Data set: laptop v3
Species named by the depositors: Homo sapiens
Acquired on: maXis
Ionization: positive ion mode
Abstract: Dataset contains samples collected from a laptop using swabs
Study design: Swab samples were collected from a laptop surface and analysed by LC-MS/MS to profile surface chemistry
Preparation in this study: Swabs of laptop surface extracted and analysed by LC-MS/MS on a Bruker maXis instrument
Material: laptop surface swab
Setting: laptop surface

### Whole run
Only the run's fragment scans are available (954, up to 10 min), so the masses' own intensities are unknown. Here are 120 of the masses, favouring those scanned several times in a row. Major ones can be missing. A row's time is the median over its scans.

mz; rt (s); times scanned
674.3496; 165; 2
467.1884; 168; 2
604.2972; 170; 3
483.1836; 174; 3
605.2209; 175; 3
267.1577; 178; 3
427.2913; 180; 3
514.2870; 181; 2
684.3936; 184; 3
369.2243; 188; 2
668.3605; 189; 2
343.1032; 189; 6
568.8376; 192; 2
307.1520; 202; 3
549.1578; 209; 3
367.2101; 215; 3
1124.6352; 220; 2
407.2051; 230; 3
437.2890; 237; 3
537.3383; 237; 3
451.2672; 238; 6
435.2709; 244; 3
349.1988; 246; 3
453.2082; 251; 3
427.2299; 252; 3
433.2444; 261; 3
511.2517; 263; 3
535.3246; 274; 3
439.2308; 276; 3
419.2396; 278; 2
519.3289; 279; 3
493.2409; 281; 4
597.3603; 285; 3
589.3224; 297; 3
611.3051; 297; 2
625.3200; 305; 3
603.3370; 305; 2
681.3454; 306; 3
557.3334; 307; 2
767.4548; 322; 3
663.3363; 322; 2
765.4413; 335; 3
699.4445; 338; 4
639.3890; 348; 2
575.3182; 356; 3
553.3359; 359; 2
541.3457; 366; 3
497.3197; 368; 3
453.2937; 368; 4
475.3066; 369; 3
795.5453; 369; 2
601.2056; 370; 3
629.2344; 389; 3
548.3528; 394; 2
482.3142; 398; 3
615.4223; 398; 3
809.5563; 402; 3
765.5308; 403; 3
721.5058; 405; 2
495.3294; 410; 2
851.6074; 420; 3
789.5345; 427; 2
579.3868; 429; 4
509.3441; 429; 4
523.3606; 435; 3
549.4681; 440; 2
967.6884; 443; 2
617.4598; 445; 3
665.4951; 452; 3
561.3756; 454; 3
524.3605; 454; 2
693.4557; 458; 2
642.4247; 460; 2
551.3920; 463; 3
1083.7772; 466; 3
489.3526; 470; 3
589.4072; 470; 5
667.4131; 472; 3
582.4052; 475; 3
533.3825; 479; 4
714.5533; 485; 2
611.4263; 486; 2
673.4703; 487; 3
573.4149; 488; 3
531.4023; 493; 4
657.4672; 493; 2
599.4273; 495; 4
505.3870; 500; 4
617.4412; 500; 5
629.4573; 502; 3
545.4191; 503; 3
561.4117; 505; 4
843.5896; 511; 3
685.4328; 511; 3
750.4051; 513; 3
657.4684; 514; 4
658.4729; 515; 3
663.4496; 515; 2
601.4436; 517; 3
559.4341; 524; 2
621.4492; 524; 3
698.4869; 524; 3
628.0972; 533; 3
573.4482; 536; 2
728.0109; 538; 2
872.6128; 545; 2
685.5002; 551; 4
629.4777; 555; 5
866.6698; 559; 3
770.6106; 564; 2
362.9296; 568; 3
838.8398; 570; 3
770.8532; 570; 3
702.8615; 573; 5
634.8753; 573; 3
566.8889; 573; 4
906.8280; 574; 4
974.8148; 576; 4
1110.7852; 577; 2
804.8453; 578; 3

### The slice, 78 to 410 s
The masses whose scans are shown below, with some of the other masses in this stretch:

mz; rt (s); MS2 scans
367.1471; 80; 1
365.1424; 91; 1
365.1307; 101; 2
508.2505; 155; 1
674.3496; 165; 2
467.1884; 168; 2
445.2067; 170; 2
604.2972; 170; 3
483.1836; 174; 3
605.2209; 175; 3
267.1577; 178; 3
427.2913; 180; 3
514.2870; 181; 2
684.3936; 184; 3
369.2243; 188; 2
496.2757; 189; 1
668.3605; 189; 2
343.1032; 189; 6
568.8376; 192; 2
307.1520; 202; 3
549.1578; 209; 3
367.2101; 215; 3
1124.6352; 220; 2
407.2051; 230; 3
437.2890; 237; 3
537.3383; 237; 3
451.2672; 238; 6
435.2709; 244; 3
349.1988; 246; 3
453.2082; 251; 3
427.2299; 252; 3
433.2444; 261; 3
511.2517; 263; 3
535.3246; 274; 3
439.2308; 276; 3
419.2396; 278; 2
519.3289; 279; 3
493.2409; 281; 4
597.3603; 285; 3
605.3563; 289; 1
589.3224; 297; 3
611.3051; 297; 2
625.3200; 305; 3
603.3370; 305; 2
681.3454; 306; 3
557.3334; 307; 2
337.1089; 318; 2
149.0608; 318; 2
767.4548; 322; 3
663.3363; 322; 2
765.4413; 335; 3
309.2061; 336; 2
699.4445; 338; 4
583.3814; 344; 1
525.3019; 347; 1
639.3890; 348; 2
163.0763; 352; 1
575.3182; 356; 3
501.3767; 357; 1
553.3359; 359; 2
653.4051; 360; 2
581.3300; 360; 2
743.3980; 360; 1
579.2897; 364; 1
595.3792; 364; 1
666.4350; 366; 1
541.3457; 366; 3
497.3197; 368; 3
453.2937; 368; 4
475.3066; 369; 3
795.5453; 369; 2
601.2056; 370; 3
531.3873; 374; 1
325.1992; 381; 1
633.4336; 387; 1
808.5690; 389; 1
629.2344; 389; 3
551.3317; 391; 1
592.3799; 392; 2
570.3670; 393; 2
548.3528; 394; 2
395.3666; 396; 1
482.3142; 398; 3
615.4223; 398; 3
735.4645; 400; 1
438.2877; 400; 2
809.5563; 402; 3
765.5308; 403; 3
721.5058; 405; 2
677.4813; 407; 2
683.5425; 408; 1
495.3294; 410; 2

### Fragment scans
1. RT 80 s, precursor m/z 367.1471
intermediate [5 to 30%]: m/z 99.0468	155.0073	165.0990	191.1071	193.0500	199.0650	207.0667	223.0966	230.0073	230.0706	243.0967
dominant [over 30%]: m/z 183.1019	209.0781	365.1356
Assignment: Not annotated.

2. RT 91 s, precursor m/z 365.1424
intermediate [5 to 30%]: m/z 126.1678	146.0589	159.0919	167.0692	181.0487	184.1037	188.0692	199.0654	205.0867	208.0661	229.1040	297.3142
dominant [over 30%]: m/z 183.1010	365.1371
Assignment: No confident match or formula.

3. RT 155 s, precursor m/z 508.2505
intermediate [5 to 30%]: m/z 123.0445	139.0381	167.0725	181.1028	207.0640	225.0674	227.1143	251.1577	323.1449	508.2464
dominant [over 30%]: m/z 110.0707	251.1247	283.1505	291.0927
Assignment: Fragments with one fitting formula: 123.0445 C7H7O2+, 110.0707 C5H8N3+.

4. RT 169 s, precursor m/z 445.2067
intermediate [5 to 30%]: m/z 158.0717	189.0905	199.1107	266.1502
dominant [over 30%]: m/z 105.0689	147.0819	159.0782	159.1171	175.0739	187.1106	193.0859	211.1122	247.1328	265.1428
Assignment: Level 3: C21H32O10 | [M+H]+ | C(C(=O)O)=C(C)C=CC1(O)C2(C)COC1(C)CC(OC1OC(CO)C(O)C(O)C1O)C2 or isomer. (Prenol lipids).
Assigned peaks:
  105.0689 C8H9+
  158.0717 C11H10O+•
  159.1171 C12H15+
  187.1106 C13H15O+
  189.0905 C12H13O2+
  193.0859 C11H13O3+
  199.1107 C14H15O+
  211.1122 C15H15O+
  247.1328 C15H19O3+
  265.1428 C15H21O4+
  266.1502 C15H22O4+•

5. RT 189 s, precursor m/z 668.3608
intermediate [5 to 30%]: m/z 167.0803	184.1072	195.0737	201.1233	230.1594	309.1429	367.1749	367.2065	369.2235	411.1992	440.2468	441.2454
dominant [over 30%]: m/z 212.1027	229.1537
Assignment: Likely formula C30H49N7O10 ([M+H]+, ion C30H50N7O10+). Class: Peptidomimetics.
Assigned peaks:
  167.0803 C6H9N5O+•
  184.1072 C8H14N3O2+
  201.1233 C9H17N2O3+
  212.1027 C9H14N3O3+
  229.1537 C11H21N2O3+

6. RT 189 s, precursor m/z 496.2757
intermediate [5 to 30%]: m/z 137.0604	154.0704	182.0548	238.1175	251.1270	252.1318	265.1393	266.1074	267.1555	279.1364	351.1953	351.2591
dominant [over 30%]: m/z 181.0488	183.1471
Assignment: Fragments with one fitting formula: 137.0604 C8H9O2+.

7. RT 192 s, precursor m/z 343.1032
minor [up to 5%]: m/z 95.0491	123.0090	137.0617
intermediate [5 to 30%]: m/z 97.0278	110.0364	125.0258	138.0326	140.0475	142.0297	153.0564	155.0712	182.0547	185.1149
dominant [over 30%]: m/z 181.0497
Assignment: Composition C15H19O9+; not identified further.
Assigned peaks:
  95.0491 C6H7O+
  97.0278 C5H5O2+
  140.0475 C7H8O3+•
  155.0712 C8H11O3+
  181.0497 C9H9O4+

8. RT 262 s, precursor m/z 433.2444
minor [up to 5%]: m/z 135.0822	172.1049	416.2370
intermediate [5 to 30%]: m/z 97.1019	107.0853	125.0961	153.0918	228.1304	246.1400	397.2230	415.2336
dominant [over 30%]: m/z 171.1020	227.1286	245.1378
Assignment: Best ion formula, uncertain: C21H37O9+.
Assigned peaks:
  97.1019 C7H13+
  107.0853 C8H11+
  125.0961 C8H13O+
  153.0918 C9H13O2+
  171.1020 C9H15O3+
  227.1286 C12H19O4+
  245.1378 C12H21O5+
  397.2230 C21H33O7+
  415.2336 C21H35O8+

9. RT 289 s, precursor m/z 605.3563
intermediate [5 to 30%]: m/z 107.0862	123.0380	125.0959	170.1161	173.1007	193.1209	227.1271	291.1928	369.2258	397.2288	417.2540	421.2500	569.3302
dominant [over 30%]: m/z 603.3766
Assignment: Fragments with one fitting formula: 107.0862 C8H11+.

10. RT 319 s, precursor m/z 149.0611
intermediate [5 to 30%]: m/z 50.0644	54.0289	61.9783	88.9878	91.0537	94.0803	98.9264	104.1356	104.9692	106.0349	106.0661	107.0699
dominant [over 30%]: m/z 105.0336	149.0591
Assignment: Fragments with one fitting formula: 91.0537 C7H7+.

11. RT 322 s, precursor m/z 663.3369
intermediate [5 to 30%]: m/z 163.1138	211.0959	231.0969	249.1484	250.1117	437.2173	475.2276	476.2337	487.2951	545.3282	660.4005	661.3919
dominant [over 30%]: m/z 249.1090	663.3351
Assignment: Unknown.

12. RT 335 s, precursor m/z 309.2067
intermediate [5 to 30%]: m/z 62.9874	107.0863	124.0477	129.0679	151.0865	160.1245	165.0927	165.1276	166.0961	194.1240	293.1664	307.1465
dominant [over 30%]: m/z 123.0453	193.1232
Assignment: Best ion formula, uncertain: C18H29O4+.

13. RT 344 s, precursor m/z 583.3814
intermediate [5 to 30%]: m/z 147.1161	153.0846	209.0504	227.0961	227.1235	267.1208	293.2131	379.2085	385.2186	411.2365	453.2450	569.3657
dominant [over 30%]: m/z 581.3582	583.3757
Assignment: Fragments with one fitting formula: 147.1161 C11H15+.

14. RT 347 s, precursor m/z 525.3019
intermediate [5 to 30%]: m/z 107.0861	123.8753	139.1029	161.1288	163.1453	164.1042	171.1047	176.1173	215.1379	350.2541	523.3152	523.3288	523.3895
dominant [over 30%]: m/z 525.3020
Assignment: Best ion formula, uncertain: C26H46NaO9+. This spectrum alone may not be enough to confirm it.

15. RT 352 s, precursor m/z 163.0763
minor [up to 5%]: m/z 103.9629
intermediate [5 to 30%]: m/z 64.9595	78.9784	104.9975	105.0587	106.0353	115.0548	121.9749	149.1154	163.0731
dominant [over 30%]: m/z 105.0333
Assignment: Best ion formula, uncertain: C10H11O2+. A better scan would help confirm this.
Assigned peaks:
  105.0333 C7H5O+
  115.0548 C9H7+
Candidates, with the chance of each:
  Allyl benzoate, C=CCOC(=O)c1ccccc1 as [M+H]+, p=0.30
  Benzoylacetone, CC(=O)CC(=O)c1ccccc1 as [M+H]+, p=0.09
  3-hydroxypropyl benzoate, O=C(OCCCO)c1ccccc1 as [M+H-H2O]+, p=0.05
  something else, p=0.56

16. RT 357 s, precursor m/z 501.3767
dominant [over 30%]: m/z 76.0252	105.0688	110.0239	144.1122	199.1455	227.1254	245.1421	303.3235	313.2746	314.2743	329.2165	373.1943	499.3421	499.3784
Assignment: Fragments with one fitting formula: 144.1122 C6H14N3O+, 110.0239 C5H4NO2+.

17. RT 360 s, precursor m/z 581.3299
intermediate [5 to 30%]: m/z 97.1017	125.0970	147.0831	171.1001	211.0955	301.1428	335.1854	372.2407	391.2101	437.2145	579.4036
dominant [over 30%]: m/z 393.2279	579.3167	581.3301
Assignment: Composition C29H50NaO10+; not identified further. Class: Glycerolipids.
Assigned peaks:
  97.1017 C7H13+
  125.0970 C8H13O+
  171.1001 C7H16NaO3+
  211.0955 C11H15O4+
  335.1854 C19H27O5+
  391.2101 C20H32NaO6+
  393.2279 C22H33O6+
  437.2145 C21H34NaO8+
  581.3301 C29H50NaO10+ precursor

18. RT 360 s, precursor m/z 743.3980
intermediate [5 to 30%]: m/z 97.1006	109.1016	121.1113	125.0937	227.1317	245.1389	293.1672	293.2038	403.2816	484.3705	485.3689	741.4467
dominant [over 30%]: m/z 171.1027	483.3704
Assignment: Likely the lipid PI 25:1;O2 (C34H63O15P, [M+H]+).
Assigned peaks:
  97.1006 C7H13+
  109.1016 C8H13+
  245.1389 C12H21O5+
  403.2816 C25H39O4+
  483.3704 C28H51O6+

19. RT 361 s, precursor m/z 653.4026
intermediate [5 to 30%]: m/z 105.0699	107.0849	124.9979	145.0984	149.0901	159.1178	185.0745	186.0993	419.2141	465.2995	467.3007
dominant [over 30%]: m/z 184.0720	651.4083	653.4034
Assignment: Fragments with one fitting formula: 159.1178 C12H15+, 107.0849 C8H11+, 105.0699 C8H9+.

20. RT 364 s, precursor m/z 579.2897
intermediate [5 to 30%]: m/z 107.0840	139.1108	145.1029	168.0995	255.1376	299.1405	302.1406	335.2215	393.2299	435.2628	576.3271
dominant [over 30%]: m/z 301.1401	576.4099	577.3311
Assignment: Best ion formula, uncertain: C32H44NaO8+. A better scan would help confirm this.
Assigned peaks:
  139.1108 C9H15O+
  255.1376 C17H19O2+
  299.1405 C20H20NaO+
  301.1401 C16H22NaO4+
  335.2215 C20H31O4+

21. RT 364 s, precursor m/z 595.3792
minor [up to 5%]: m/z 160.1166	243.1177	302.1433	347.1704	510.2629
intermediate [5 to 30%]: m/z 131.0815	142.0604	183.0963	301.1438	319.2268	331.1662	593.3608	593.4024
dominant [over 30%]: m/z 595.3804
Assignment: Composition C31H56NaO9+; not identified further. A better scan would help confirm this.

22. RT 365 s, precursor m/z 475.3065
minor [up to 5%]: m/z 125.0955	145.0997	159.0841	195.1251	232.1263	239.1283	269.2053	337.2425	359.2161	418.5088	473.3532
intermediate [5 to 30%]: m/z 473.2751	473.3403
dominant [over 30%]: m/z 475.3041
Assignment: Best ion formula, uncertain: C28H43O6+. A better scan would help confirm this.

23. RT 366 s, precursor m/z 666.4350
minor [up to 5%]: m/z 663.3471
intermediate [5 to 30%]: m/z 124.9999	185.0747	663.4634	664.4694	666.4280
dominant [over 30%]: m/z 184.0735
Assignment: Likely the lipid PC 25:1;O2 (C33H64NO10P, [M+H]+).
Assigned peaks:
  124.9999 C2H6O4P+
  184.0735 C5H15NO4P+
  666.4280 C33H65NO10P+ precursor

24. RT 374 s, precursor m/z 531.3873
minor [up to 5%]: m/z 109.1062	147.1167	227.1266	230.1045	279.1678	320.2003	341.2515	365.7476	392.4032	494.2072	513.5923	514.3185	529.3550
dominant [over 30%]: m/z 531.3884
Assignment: Fragments with one fitting formula: 147.1167 C11H15+.

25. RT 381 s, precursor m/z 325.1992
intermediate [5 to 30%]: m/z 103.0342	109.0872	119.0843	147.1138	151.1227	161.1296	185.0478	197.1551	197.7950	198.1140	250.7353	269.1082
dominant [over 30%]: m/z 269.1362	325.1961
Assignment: Losses from the precursor: C4H8 to 269.1362. Fragments with one fitting formula: 151.1227 C9H15N2+.

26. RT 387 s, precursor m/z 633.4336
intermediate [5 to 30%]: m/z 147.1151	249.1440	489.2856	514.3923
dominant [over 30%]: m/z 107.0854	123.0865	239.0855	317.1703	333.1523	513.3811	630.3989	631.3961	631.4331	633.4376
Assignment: Fragments with one fitting formula: 107.0854 C8H11+.

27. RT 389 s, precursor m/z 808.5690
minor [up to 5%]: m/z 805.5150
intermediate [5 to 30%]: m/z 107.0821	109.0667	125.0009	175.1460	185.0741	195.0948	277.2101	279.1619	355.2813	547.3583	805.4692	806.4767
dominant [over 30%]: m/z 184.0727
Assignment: Likely formula C42H82NO11P ([M+H]+, ion C42H83NO11P+). Class: Glycerophospholipids. A better scan would help confirm this.
Assigned peaks:
  184.0727 C5H15NO4P+
  547.3583 C25H56O10P+
Candidates for C42H82NO11P [M+H]+, with the chance of each:
  CCCCCCCCCCCCCCCC(=O)OCC(COP(=O)([O-])OCC[N+](C)(C)C)OC(=O)CCCCCCCC1OOC(CCCCCCCC)O1, p=0.35
  something else, p=0.65

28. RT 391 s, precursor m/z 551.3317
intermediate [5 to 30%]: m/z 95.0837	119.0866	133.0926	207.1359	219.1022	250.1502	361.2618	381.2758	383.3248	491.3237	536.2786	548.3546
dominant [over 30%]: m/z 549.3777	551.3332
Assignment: Best ion formula, uncertain: C32H48NaO6+. This ion alone may not settle the call.

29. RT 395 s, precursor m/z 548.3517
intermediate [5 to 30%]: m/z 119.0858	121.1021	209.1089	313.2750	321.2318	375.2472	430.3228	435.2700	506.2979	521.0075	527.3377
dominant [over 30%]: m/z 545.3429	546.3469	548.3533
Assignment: Fragments with one fitting formula: 121.1021 C9H13+, 119.0858 C9H11+.

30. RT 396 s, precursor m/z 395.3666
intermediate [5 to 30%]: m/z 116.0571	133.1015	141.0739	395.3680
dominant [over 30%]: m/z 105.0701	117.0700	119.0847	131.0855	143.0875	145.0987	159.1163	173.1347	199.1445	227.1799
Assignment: Likely formula C29H50O2 ([M+H-2H2O]+, ion C29H47+). Class: Steroids and steroid derivatives.
Assigned peaks:
  105.0701 C8H9+
  117.0700 C9H9+
  119.0847 C9H11+
  131.0855 C10H11+
  133.1015 C10H13+
  159.1163 C12H15+
  227.1799 C17H23+
  395.3680 C29H47+ precursor

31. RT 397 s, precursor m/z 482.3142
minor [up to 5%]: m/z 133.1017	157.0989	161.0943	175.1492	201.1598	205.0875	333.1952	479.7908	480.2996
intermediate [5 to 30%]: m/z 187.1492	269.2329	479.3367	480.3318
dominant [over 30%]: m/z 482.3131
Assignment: Fragments with one fitting formula: 133.1017 C10H13+.

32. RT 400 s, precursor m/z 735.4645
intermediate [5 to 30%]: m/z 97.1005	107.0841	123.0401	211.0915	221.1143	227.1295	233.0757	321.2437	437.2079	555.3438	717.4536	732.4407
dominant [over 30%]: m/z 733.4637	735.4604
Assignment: Losses from the precursor: H2O to 717.4536. Fragments with one fitting formula: 97.1005 C7H13+.

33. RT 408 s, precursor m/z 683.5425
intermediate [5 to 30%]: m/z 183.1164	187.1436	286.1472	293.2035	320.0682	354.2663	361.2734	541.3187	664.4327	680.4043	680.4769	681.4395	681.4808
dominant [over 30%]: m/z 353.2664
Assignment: Composition C38H76NaO8+; not identified further. A better scan would help confirm this.

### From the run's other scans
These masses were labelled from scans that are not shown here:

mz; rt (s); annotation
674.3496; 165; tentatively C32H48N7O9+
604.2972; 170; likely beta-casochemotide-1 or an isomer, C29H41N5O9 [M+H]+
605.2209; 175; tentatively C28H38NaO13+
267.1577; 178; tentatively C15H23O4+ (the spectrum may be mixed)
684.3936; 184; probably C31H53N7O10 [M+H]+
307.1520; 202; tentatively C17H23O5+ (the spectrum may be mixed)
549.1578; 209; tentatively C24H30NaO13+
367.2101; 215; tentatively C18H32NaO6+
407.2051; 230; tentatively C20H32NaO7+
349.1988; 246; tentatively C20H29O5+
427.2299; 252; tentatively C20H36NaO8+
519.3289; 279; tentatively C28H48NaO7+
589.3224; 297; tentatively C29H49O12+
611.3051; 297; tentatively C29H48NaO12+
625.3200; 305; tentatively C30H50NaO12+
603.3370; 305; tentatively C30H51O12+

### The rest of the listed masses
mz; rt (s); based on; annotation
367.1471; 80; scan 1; unknown
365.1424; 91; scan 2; unknown
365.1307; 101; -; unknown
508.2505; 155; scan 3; unknown
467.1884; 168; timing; probably [M+Na]+ of the molecule that gives 445.2067 (C21H32O10)
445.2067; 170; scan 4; tentatively CC(C=CC1(O)C2(C)COC1(C)CC(OC1OC(CO)C(O)C(O)C1O)C2)=CC(=O)O or an isomer, C21H32O10 [M+H]+
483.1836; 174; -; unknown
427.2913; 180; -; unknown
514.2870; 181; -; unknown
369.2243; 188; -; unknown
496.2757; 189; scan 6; unknown
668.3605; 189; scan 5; probably C30H49N7O10 [M+H]+
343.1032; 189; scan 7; C15H19O9+
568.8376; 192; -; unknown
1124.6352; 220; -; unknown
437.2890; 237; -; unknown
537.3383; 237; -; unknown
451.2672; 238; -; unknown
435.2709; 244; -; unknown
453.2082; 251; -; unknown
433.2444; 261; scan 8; tentatively C21H37O9+
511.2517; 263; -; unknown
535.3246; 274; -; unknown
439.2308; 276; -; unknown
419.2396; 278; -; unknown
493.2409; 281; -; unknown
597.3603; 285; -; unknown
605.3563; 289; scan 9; unknown
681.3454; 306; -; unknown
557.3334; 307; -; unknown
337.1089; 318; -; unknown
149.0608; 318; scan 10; unknown
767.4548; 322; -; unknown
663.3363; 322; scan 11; unknown
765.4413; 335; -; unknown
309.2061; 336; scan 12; tentatively C18H29O4+
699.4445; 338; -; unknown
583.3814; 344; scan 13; unknown
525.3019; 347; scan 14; tentatively C26H46NaO9+
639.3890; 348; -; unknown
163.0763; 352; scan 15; tentatively C10H11O2+
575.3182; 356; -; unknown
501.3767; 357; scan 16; unknown
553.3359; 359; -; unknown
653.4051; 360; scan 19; unknown
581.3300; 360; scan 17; C29H50NaO10+
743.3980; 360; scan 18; likely PI 25:1;O2, C34H63O15P [M+H]+
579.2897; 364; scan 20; tentatively C32H44NaO8+
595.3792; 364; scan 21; probably C31H56NaO9+
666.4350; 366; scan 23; likely PC 25:1;O2, C33H64NO10P [M+H]+
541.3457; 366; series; likely an ethoxylated polymer, one of a series with steps of C2H4O
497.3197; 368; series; likely an ethoxylated polymer, one of a series with steps of C2H4O
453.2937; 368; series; likely an ethoxylated polymer, one of a series with steps of C2H4O
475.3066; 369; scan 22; tentatively C28H43O6+, in a PEG-type series, so probably a contaminant
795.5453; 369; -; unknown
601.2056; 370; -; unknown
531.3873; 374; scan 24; unknown
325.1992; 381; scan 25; unknown
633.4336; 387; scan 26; unknown
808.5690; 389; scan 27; probably C42H82NO11P [M+H]+
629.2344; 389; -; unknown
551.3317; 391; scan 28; tentatively C32H48NaO6+
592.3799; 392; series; likely an ethoxylated polymer, one of a series with steps of C2H4O
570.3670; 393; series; likely an ethoxylated polymer, one of a series with steps of C2H4O
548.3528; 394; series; likely an ethoxylated polymer, one of a series with steps of C2H4O
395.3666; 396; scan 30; probably C29H50O2 [M+H-2H2O]+
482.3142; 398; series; likely an ethoxylated polymer, one of a series with steps of C2H4O
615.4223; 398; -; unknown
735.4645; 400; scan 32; unknown
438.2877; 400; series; likely an ethoxylated polymer, one of a series with steps of C2H4O
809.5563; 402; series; likely an ethoxylated polymer, one of a series with steps of C2H4O
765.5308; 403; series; likely an ethoxylated polymer, one of a series with steps of C2H4O
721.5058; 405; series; likely an ethoxylated polymer, one of a series with steps of C2H4O
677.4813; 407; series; likely an ethoxylated polymer, one of a series with steps of C2H4O
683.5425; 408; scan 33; probably C38H76NaO8+
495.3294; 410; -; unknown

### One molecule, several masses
- At 170 s, 2 masses probably come from one molecule, tentatively CC(C=CC1(O)C2(C)COC1(C)CC(OC1OC(CO)C(O)C(O)C1O)C2)=CC(=O)O or an isomer (C21H32O10): 445.2067 [M+H]+ and 467.1884 [M+Na]+.